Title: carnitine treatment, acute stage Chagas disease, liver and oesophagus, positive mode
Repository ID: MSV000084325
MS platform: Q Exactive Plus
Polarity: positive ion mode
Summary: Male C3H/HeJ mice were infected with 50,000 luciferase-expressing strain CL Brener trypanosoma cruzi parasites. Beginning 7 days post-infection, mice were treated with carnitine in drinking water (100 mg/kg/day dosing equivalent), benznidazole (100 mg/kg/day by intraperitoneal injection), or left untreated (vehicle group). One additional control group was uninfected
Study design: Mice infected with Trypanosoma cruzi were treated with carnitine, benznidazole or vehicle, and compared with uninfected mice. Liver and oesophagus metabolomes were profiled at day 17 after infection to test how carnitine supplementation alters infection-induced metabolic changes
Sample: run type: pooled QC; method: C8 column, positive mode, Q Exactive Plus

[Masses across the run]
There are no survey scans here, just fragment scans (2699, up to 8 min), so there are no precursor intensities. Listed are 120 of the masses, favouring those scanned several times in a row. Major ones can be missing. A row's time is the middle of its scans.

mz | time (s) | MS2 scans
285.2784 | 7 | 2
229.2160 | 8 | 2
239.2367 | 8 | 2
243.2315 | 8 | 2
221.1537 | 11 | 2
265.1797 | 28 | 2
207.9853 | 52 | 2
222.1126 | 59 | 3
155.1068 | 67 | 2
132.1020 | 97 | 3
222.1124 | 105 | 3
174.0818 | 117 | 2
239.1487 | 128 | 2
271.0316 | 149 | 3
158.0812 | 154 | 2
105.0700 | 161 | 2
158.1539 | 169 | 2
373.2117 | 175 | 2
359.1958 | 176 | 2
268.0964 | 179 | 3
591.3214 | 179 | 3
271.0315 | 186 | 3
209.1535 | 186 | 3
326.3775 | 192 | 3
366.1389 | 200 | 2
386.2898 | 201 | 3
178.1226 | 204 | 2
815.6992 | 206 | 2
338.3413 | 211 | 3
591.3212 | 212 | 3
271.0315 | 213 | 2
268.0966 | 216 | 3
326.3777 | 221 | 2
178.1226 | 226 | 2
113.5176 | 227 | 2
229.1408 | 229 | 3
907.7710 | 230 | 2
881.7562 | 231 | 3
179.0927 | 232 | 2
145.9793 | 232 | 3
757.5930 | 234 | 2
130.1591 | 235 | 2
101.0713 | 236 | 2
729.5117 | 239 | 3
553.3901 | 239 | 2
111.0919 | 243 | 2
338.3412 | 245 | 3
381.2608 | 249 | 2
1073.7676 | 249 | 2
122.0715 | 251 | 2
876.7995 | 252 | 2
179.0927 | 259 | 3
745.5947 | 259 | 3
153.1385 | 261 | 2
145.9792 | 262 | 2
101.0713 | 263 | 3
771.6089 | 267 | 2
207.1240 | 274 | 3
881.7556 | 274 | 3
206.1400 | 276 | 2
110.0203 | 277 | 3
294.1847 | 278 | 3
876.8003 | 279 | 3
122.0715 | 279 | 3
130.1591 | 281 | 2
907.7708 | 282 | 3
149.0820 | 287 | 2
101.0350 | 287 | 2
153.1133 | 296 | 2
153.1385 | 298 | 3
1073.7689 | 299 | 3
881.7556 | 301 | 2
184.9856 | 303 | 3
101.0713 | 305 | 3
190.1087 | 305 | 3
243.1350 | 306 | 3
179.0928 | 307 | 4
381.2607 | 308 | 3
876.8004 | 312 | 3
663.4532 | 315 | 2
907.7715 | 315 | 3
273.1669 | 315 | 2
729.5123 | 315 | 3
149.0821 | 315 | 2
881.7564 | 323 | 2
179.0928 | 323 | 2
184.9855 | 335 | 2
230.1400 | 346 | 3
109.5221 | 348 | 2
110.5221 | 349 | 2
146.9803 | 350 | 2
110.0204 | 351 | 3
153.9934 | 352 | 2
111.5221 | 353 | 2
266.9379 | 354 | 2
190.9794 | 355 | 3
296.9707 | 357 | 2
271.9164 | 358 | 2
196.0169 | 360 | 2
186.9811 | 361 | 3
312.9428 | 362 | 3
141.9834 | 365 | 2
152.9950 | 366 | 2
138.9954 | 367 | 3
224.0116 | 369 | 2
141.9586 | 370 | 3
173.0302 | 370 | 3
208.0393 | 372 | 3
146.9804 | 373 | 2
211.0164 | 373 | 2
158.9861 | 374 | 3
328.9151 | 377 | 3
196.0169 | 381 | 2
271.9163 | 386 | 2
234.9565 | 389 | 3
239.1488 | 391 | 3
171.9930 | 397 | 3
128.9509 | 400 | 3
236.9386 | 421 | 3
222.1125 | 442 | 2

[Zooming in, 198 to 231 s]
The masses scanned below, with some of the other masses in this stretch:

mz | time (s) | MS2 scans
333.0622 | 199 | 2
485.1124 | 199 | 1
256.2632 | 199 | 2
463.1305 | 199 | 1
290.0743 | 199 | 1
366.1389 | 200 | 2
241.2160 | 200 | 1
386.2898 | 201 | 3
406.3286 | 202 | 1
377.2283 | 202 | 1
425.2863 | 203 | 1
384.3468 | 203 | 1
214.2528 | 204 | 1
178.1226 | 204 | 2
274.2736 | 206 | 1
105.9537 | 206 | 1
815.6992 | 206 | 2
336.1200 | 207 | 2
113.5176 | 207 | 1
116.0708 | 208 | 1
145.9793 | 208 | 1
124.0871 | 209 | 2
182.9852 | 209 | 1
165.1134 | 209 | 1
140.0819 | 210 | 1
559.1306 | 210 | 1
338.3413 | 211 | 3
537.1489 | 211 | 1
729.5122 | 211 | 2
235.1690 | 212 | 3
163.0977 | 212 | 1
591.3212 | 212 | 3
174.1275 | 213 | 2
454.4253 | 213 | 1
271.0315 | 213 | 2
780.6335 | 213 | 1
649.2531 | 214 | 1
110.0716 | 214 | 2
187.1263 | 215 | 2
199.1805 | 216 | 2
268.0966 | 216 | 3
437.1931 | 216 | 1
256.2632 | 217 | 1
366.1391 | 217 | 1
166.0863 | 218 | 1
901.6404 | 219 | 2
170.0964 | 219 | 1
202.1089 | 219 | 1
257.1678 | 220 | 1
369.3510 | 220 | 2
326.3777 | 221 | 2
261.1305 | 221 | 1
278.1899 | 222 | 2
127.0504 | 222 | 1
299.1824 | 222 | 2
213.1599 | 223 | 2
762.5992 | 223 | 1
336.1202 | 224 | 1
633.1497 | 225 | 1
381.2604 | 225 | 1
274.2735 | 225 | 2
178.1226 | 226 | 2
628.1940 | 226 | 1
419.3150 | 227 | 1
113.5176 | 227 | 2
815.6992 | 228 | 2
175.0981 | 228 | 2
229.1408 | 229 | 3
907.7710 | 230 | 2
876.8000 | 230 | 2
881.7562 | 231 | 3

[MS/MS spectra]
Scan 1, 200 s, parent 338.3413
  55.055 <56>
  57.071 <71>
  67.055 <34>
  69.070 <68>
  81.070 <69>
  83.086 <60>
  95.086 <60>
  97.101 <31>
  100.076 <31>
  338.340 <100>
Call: [M+H]+ of C22H43NO. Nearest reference: FA 22:1 amide; the fit is partial. Double-bond position and branching are not determined.
Annotated peaks:
  55.055 = C4H7+
  57.071 = C4H9+
  67.055 = C5H7+
  69.070 = C5H9+
  81.070 = C6H9+
  83.086 = C6H11+
  95.086 = C7H11+
  97.101 = C7H13+
  100.076 = C5H10NO+
  338.340 = C22H44NO+ (precursor)

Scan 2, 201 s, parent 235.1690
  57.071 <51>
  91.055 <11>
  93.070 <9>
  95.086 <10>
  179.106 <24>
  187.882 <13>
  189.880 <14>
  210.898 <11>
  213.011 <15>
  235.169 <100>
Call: Ion formula C15H23O2+; adduct and structure open.
Annotated peaks:
  57.071 = C4H9+ (loss of C11H14O2)
  91.055 = C7H7+ (loss of C8H16O2)
  93.070 = C7H9+ (loss of C8H14O2)
  95.086 = C7H11+ (loss of C8H12O2)
  179.106 = C11H15O2+ (loss of C4H8)
  235.169 = C15H23O2+ (precursor)

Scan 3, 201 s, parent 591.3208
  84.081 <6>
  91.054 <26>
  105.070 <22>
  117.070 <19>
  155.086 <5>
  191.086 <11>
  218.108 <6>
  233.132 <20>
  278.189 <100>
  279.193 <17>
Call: Ion formula probably C38H43N2O4+.
Annotated peaks:
  84.081 = C5H10N+
  91.054 = C7H7+
  105.070 = C8H9+
  117.070 = C9H9+
  155.086 = C12H11+
  191.086 = C15H11+
  233.132 = C18H17+
  278.189 = C20H24N+

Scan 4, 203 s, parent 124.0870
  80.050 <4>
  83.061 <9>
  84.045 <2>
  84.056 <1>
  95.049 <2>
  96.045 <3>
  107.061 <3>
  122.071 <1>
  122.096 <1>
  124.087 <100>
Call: Ion formula C6H10N3+; adduct and structure open.
Annotated peaks:
  80.050 = C5H6N+ (loss of CH4N2)
  83.061 = C4H7N2+ (loss of C2H3N)
  84.056 = C3H6N3+ (loss of C3H4)
  107.061 = C6H7N2+ (loss of NH3)
  124.087 = C6H10N3+ (precursor)

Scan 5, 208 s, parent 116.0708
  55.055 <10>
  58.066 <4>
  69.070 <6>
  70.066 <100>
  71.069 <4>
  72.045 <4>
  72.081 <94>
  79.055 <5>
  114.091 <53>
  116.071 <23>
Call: Ion formula C5H10NO2+; adduct and structure open. May be an in-source fragment.
Annotated peaks:
  55.055 = C4H7+ (loss of CH3NO2)
  58.066 = C3H8N+ (loss of C2H2O2)
  70.066 = C4H8N+ (loss of CH2O2)
  72.081 = C4H10N+ (loss of CO2)
  116.071 = C5H10NO2+ (precursor)

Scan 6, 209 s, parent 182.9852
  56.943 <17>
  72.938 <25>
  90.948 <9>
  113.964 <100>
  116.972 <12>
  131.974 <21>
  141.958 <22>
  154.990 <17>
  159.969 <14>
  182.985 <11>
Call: Likely inorganic or metal-containing ion.

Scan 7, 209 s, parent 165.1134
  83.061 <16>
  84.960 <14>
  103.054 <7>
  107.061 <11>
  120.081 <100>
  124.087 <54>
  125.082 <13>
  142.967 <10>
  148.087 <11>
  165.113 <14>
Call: Ion formula C8H13N4+; adduct and structure open.

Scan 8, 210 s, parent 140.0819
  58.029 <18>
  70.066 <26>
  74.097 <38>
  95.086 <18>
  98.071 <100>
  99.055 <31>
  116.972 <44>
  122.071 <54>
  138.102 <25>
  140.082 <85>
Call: Ion formula C6H10N3O+; adduct and structure open.
Annotated peaks:
  58.029 = C2H4NO+ (loss of C4H6N2)
  70.066 = C4H8N+ (loss of C2H2N2O)
  98.071 = C4H8N3+ (loss of C2H2O)
  99.055 = C4H7N2O+ (loss of C2H3N)
  122.071 = C6H8N3+ (loss of H2O)
  140.082 = C6H10N3O+ (precursor)

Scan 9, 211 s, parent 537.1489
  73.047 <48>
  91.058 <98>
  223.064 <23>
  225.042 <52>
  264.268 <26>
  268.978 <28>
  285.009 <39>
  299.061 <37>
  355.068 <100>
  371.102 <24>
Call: Likely siloxane background ion.

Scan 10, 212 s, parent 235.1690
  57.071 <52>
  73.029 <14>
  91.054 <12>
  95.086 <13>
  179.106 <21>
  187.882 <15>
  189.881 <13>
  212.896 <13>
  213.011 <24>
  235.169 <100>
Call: Ion formula C15H23O2+; adduct and structure open.
Annotated peaks:
  57.071 = C4H9+ (loss of C11H14O2)
  73.029 = C3H5O2+ (loss of C12H18)
  91.054 = C7H7+ (loss of C8H16O2)
  95.086 = C7H11+ (loss of C8H12O2)
  179.106 = C11H15O2+ (loss of C4H8)
  235.169 = C15H23O2+ (precursor)

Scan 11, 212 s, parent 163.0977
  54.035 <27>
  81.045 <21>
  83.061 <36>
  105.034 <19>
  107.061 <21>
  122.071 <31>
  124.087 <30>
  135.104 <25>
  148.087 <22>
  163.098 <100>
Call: Ion formula C8H11N4+; adduct and structure open.
Annotated peaks:
  54.035 = C3H4N+ (loss of C5H7N3)
  81.045 = C4H5N2+ (loss of C4H6N2)
  83.061 = C4H7N2+ (loss of C4H4N2)
  107.061 = C6H7N2+ (loss of C2H4N2)
  122.071 = C6H8N3+ (loss of C2H3N)
  124.087 = C6H10N3+ (loss of C2HN)
  163.098 = C8H11N4+ (precursor)

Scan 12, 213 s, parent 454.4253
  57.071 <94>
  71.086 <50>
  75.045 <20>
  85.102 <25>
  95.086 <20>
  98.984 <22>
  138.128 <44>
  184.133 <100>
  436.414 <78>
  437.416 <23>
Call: Likely 10-(octadecylamino)-10-oxodecanoic acid, CCCCCCCCCCCCCCCCCCNC(=O)CCCCCCCCC(=O)O or a close isomer (C28H55NO3, [M+H]+). Class: Fatty Acyls.
Annotated peaks:
  57.071 = C4H9+
  71.086 = C5H11+
  75.045 = C3H7O2+
  85.102 = C6H13+
  95.086 = C7H11+
  138.128 = C9H16N+
  184.133 = C10H18NO2+
  436.414 = C28H54NO2+ (loss of H2O)

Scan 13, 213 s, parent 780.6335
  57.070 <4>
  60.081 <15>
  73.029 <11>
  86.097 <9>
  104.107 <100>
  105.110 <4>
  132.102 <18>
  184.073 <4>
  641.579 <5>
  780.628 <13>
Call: Ion C46H86NO8+, likely [M]+ of C46H86NO8; structure open.
Annotated peaks:
  57.070 = C4H9+
  60.081 = C3H10N+
  73.029 = C3H5O2+
  86.097 = C5H12N+
  104.107 = C5H14NO+
  132.102 = C6H14NO2+
  780.628 = C46H86NO8+ (precursor)

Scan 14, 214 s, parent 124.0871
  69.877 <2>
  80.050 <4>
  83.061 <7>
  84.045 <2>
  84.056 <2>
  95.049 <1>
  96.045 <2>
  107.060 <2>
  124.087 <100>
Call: Ion formula C6H10N3+; adduct and structure open.
Annotated peaks:
  80.050 = C5H6N+ (loss of CH4N2)
  83.061 = C4H7N2+ (loss of C2H3N)
  84.056 = C3H6N3+ (loss of C3H4)
  107.060 = C6H7N2+ (loss of NH3)
  124.087 = C6H10N3+ (precursor)

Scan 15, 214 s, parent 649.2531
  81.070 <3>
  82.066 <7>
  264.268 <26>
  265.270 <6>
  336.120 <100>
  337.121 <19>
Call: Likely Coumarin 314, CCOC(=O)c1cc2cc3c4c(c2oc1=O)CCCN4CCC3 (C18H19NO4, [2M+Na]+). Another ion of the same compound would help confirm this.
Annotated peaks:
  82.066 = C5H8N+
  336.120 = C18H19NNaO4+

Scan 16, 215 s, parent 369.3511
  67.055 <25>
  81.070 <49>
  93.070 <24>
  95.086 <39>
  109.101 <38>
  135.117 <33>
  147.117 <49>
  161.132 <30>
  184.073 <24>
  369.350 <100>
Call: Level 4: C27H45+.
Annotated peaks:
  67.055 = C5H7+
  81.070 = C6H9+
  93.070 = C7H9+
  95.086 = C7H11+
  109.101 = C8H13+
  135.117 = C10H15+
  147.117 = C11H15+
  161.132 = C12H17+
  369.350 = C27H45+ (precursor)

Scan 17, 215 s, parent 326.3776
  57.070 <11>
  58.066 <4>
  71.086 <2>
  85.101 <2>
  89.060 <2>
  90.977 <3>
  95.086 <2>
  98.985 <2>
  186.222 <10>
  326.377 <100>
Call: Ion formula C22H48N+; adduct and structure open.
Annotated peaks:
  57.070 = C4H9+
  58.066 = C3H8N+
  71.086 = C5H11+
  85.101 = C6H13+
  186.222 = C12H28N+ (loss of C10H20)
  326.377 = C22H48N+ (precursor)

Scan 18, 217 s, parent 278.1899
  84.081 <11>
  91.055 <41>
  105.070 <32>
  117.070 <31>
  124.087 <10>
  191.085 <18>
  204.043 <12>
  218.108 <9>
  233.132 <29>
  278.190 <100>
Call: Ion formula C20H24N+; adduct and structure open. Class: Dibenzocycloheptenes.
Annotated peaks:
  84.081 = C5H10N+ (loss of C15H14)
  91.055 = C7H7+ (loss of C13H17N)
  105.070 = C8H9+ (loss of C12H15N)
  117.070 = C9H9+ (loss of C11H15N)
  191.085 = C15H11+ (loss of C5H13N)
  218.108 = C17H14+•
  233.132 = C18H17+ (loss of C2H7N)
  278.190 = C20H24N+ (precursor)

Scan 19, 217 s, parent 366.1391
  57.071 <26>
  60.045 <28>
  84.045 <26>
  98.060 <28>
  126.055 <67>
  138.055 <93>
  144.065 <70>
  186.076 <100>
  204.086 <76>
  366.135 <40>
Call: Ion formula C14H24NO10+; adduct and structure open.
Annotated peaks:
  57.071 = C4H9+
  60.045 = C2H6NO+
  84.045 = C4H6NO+
  98.060 = C5H8NO+
  126.055 = C6H8NO2+
  138.055 = C7H8NO2+
  144.065 = C6H10NO3+
  186.076 = C8H12NO4+ (loss of C6H12O6)
  204.086 = C8H14NO5+ (loss of C6H10O5)
  366.135 = C14H24NO10+ (precursor)

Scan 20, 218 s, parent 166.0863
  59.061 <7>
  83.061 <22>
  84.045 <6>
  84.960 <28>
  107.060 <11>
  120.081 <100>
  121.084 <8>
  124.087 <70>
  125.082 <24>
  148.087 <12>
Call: Likely Phenylalanine, NC(Cc1ccccc1)C(=O)O (C9H11NO2, [M+H]+).

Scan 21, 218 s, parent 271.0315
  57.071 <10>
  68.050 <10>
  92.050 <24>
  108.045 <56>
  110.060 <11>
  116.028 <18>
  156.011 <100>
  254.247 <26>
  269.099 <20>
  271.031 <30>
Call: [M+H]+ of C9H10N4O2S2. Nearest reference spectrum sulfamethizole, Cc1nnc(NS(=O)(=O)c2ccc(N)cc2)s1; the fit is partial, so an isomer is as likely.
Annotated peaks:
  68.050 = C4H6N+
  92.050 = C6H6N+ (loss of C3H5N3O2S2)
  108.045 = C6H6NO+ (loss of C3H5N3OS2)
  110.060 = C6H8NO+ (loss of C3H3N3OS2)
  116.028 = C3H6N3S+ (loss of C6H5NO2S)
  156.011 = C6H6NO2S+ (loss of C3H5N3S)
  271.031 = C9H11N4O2S2+ (precursor)

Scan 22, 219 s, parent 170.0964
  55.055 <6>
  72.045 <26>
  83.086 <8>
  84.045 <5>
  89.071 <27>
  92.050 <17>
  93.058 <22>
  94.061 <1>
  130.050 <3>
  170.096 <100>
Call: Ion formula C12H12N+; adduct and structure open.

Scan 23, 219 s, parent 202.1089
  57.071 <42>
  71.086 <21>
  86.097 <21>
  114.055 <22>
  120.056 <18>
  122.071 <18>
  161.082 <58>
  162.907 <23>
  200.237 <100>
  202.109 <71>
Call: Ion formula probably C10H12N5+. This spectrum alone may not be enough to confirm it.

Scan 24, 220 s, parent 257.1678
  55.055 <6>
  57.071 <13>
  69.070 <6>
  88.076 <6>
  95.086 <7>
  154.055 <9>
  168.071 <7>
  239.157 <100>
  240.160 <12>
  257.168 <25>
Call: Formula only (level 4): C13H24N2OS, [M+H]+.
Annotated peaks:
  55.055 = C4H7+
  57.071 = C4H9+
  69.070 = C5H9+ (loss of C8H16N2OS)
  88.076 = C4H10NO+ (loss of C9H15NS)
  95.086 = C7H11+ (loss of C6H14N2OS)
  239.157 = C13H23N2S+ (loss of H2O)
  257.168 = C13H25N2OS+ (precursor)

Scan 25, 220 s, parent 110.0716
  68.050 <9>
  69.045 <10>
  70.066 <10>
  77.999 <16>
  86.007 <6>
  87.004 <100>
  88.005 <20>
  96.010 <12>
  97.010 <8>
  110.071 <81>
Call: Ion formula C5H8N3+; adduct and structure open. This scan alone may not settle the call. Much of the strong signal is not assigned to this ion.

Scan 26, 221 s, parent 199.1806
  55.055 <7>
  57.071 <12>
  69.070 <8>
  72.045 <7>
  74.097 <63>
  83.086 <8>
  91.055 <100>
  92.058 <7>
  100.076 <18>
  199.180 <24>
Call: Ion formula probably C11H23N2O+. This spectrum alone may not be enough to confirm it.
Possible structures for C11H22N2O [M+H]+ (probability):
  3-cyclohexyl-1,1-diethylurea, CCN(CC)C(=O)NC1CCCCC1: 0.23
  none of these: 0.77
Annotated peaks:
  55.055 = C4H7+ (loss of C7H16N2O)
  57.071 = C4H9+ (loss of C7H14N2O)
  69.070 = C5H9+ (loss of C6H14N2O)
  72.045 = C3H6NO+ (loss of C8H17N)
  74.097 = C4H12N+ (loss of C7H11NO)
  83.086 = C6H11+ (loss of C5H12N2O)
  91.055 = C7H7+
  100.076 = C5H10NO+ (loss of C6H13N)
  199.180 = C11H23N2O+ (precursor)

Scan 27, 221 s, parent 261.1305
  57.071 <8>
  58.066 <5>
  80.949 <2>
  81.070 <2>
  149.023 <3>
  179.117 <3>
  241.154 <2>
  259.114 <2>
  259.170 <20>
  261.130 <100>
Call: Ion formula probably C10H22NaO6+. Another ion of the same compound would help confirm this.

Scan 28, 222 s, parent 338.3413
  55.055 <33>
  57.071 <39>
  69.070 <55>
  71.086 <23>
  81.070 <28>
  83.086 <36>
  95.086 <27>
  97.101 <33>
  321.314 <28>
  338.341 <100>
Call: [M+H]+ of FA 22:1 amide, C22H43NO; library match, given at the level the spectrum supports.
Annotated peaks:
  55.055 = C4H7+
  57.071 = C4H9+
  69.070 = C5H9+
  71.086 = C5H11+
  81.070 = C6H9+
  83.086 = C6H11+
  95.086 = C7H11+
  97.101 = C7H13+
  321.314 = C22H41O+ (loss of NH3)
  338.341 = C22H44NO+ (precursor)

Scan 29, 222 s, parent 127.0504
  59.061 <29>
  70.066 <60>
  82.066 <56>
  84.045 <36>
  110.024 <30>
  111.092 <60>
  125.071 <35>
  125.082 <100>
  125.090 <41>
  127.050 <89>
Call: Ion C5H7N2O2+, likely [M+H]+ of C5H6N2O2; structure open. Much of the strong signal is not assigned to this ion.

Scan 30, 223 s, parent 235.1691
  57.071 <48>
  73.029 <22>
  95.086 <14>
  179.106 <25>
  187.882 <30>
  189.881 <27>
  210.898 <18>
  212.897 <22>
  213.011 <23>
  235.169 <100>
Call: Ion C15H23O2+, likely [M+H]+ of C15H22O2; structure open.
Annotated peaks:
  57.071 = C4H9+ (loss of C11H14O2)
  73.029 = C3H5O2+ (loss of C12H18)
  95.086 = C7H11+ (loss of C8H12O2)
  179.106 = C11H15O2+ (loss of C4H8)
  235.169 = C15H23O2+ (precursor)

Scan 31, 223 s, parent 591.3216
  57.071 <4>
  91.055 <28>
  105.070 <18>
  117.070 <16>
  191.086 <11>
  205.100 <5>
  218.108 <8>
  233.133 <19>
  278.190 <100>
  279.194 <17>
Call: Ion formula probably C38H43N2O4+.
Annotated peaks:
  57.071 = C4H9+
  91.055 = C7H7+
  105.070 = C8H9+
  117.070 = C9H9+
  191.086 = C15H11+
  233.133 = C18H17+
  278.190 = C20H24N+

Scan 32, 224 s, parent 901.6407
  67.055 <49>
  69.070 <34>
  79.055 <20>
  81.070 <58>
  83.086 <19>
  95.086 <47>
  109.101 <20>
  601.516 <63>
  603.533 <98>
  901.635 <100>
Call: Fragments with one fitting formula: 109.101 C8H13+, 95.086 C7H11+, 83.086 C6H11+, 81.070 C6H9+, 79.055 C6H7+, 69.070 C5H9+, 67.055 C5H7+.

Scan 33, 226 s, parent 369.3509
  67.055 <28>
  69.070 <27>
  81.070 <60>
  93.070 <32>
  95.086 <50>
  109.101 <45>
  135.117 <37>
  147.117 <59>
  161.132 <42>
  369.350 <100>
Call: Ion formula C27H45+; adduct and structure open. Class: Steroids and steroid derivatives.
Annotated peaks:
  67.055 = C5H7+
  69.070 = C5H9+
  81.070 = C6H9+
  93.070 = C7H9+
  95.086 = C7H11+
  109.101 = C8H13+
  135.117 = C10H15+
  147.117 = C11H15+
  161.132 = C12H17+
  369.350 = C27H45+ (precursor)

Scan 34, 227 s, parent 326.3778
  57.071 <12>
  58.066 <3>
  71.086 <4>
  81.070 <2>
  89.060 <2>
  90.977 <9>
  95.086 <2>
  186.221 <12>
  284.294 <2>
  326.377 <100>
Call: Ion formula C22H48N+; adduct and structure open.
Annotated peaks:
  57.071 = C4H9+
  58.066 = C3H8N+
  71.086 = C5H11+
  186.221 = C12H28N+ (loss of C10H20)
  326.377 = C22H48N+ (precursor)

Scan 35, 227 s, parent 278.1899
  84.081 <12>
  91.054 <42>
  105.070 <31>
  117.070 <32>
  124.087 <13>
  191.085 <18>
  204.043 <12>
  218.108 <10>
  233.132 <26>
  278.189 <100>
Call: Ion formula C20H24N+; adduct and structure open.
Annotated peaks:
  84.081 = C5H10N+ (loss of C15H14)
  91.054 = C7H7+ (loss of C13H17N)
  105.070 = C8H9+ (loss of C12H15N)
  117.070 = C9H9+ (loss of C11H15N)
  191.085 = C15H11+ (loss of C5H13N)
  218.108 = C17H14+•
  233.132 = C18H17+ (loss of C2H7N)
  278.189 = C20H24N+ (precursor)

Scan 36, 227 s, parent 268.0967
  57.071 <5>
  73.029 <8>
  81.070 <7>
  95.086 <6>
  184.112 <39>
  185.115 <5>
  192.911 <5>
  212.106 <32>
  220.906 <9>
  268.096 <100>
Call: Ion formula probably C16H14NO3+. Class: Coumarins and derivatives.
Annotated peaks:
  73.029 = C3H5O2+ (loss of C13H9NO)
  81.070 = C6H9+ (loss of C10H5NO3)
  184.112 = C13H14N+ (loss of C3O3)
  212.106 = C14H14NO+ (loss of C2O2)
  268.096 = C16H14NO3+ (precursor)

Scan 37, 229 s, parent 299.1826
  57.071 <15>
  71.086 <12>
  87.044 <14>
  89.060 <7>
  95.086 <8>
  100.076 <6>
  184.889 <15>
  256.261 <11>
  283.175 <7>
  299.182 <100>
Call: Ion formula probably C14H28NaO5+.
Possible structures for C14H28O5 [M+Na]+ (probability):
  2,3,14-trihydroxytetradecanoic acid, O=C(O)C(O)C(O)CCCCCCCCCCCO: 0.23
  1,2,3,4,5-pentaoxacyclononadecane, C1CCCCCCCOOOOOCCCCCC1: 0.03
  none of these: 0.74
Annotated peaks:
  57.071 = C4H9+
  71.086 = C5H11+
  87.044 = C4H7O2+
  89.060 = C4H9O2+
  95.086 = C7H11+
  299.182 = C14H28NaO5+ (precursor)

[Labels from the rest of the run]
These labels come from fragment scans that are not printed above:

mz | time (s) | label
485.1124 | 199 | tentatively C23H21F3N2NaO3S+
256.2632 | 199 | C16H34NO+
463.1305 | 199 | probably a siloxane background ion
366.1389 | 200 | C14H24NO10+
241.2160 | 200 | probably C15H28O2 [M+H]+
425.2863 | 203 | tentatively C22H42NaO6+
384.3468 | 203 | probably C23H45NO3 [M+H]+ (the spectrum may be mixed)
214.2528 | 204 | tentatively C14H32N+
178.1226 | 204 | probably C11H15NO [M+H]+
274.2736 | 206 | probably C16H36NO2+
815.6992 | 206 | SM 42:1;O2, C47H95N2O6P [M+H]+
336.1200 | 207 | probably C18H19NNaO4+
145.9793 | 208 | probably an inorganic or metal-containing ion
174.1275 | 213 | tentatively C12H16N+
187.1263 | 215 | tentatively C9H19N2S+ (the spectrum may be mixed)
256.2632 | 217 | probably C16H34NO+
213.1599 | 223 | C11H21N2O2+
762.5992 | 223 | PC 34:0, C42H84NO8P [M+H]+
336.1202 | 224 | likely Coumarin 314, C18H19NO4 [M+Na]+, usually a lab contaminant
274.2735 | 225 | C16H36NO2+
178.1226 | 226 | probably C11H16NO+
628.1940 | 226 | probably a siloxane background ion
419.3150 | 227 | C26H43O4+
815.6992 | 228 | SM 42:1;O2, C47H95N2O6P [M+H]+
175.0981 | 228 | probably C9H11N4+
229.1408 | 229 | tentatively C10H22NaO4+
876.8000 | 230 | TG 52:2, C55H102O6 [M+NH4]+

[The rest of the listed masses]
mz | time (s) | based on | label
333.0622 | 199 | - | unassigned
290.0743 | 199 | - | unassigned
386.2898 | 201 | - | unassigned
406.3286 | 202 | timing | probably [M+Na]+ of the molecule that gives 384.3468 (C23H45NO3)
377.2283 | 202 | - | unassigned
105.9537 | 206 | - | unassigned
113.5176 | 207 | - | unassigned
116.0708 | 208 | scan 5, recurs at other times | C5H10NO2+ (perhaps background, or a peak's tail)
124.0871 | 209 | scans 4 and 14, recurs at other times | C6H10N3+ (perhaps background, or a peak's tail)
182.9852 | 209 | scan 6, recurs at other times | probably an inorganic or metal-containing ion (perhaps background, or a peak's tail)
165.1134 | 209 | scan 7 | probably C8H13N4+
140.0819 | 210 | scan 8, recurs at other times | C6H10N3O+ (perhaps background, or a peak's tail)
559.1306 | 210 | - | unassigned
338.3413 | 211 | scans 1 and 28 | putatively FA 22:1 amide, C22H43NO [M+H]+, usually a lab contaminant
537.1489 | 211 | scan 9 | probably a siloxane background ion
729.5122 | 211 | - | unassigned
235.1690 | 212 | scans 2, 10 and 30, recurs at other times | probably C15H22O2 [M+H]+ (perhaps background, or a peak's tail)
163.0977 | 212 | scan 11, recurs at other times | C8H11N4+ (perhaps background, or a peak's tail)
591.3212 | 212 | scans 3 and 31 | tentatively C38H43N2O4+
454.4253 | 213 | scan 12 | likely 10-(octadecylamino)-10-oxodecanoic acid or an isomer, C28H55NO3 [M+H]+, usually a lab contaminant
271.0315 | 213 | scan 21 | tentatively sulfamethizole or an isomer, C9H10N4O2S2 [M+H]+, often an added standard
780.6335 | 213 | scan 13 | probably C46H86NO8 [M]+
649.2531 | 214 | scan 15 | likely Coumarin 314, C18H19NO4 [2M+Na]+, usually a lab contaminant
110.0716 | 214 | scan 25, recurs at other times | probably C5H8N3+ (the spectrum may be mixed) (perhaps background, or a peak's tail)
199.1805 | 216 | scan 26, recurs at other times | tentatively C11H23N2O+ (perhaps background, or a peak's tail)
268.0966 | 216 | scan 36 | tentatively C16H14NO3+
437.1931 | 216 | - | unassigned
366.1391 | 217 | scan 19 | C14H24NO10+
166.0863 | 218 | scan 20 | likely Phenylalanine, C9H11NO2 [M+H]+
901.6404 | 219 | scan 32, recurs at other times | unassigned (perhaps background, or a peak's tail)
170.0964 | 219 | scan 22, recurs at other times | probably C12H12N+ (perhaps background, or a peak's tail)
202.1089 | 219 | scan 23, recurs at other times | tentatively C10H12N5+ (perhaps background, or a peak's tail)
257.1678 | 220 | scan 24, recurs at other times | probably C13H24N2OS [M+H]+ (perhaps background, or a peak's tail)
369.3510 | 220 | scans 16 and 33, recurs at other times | C27H45+ (perhaps background, or a peak's tail)
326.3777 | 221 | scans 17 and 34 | C22H48N+
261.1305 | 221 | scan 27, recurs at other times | tentatively C10H22NaO6+ (perhaps background, or a peak's tail)
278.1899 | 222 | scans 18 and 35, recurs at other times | C20H24N+ (perhaps background, or a peak's tail)
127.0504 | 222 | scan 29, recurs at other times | probably C5H6N2O2 [M+H]+ (the spectrum may be mixed) (perhaps background, or a peak's tail)
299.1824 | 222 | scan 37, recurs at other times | tentatively C14H28NaO5+ (perhaps background, or a peak's tail)
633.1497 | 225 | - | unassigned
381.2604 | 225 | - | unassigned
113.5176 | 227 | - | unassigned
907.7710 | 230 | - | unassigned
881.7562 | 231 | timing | probably [M+Na]+ of the molecule that gives 876.8000 (TG 52:2)

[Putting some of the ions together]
- At 203 s, 2 masses probably come from one molecule, C23H45NO3: 384.3468 [M+H]+ and 406.3286 [M+Na]+.
- At 230 s, 2 masses probably come from one molecule, TG 52:2 (C55H102O6): 876.8000 [M+NH4]+ and 881.7562 [M+Na]+.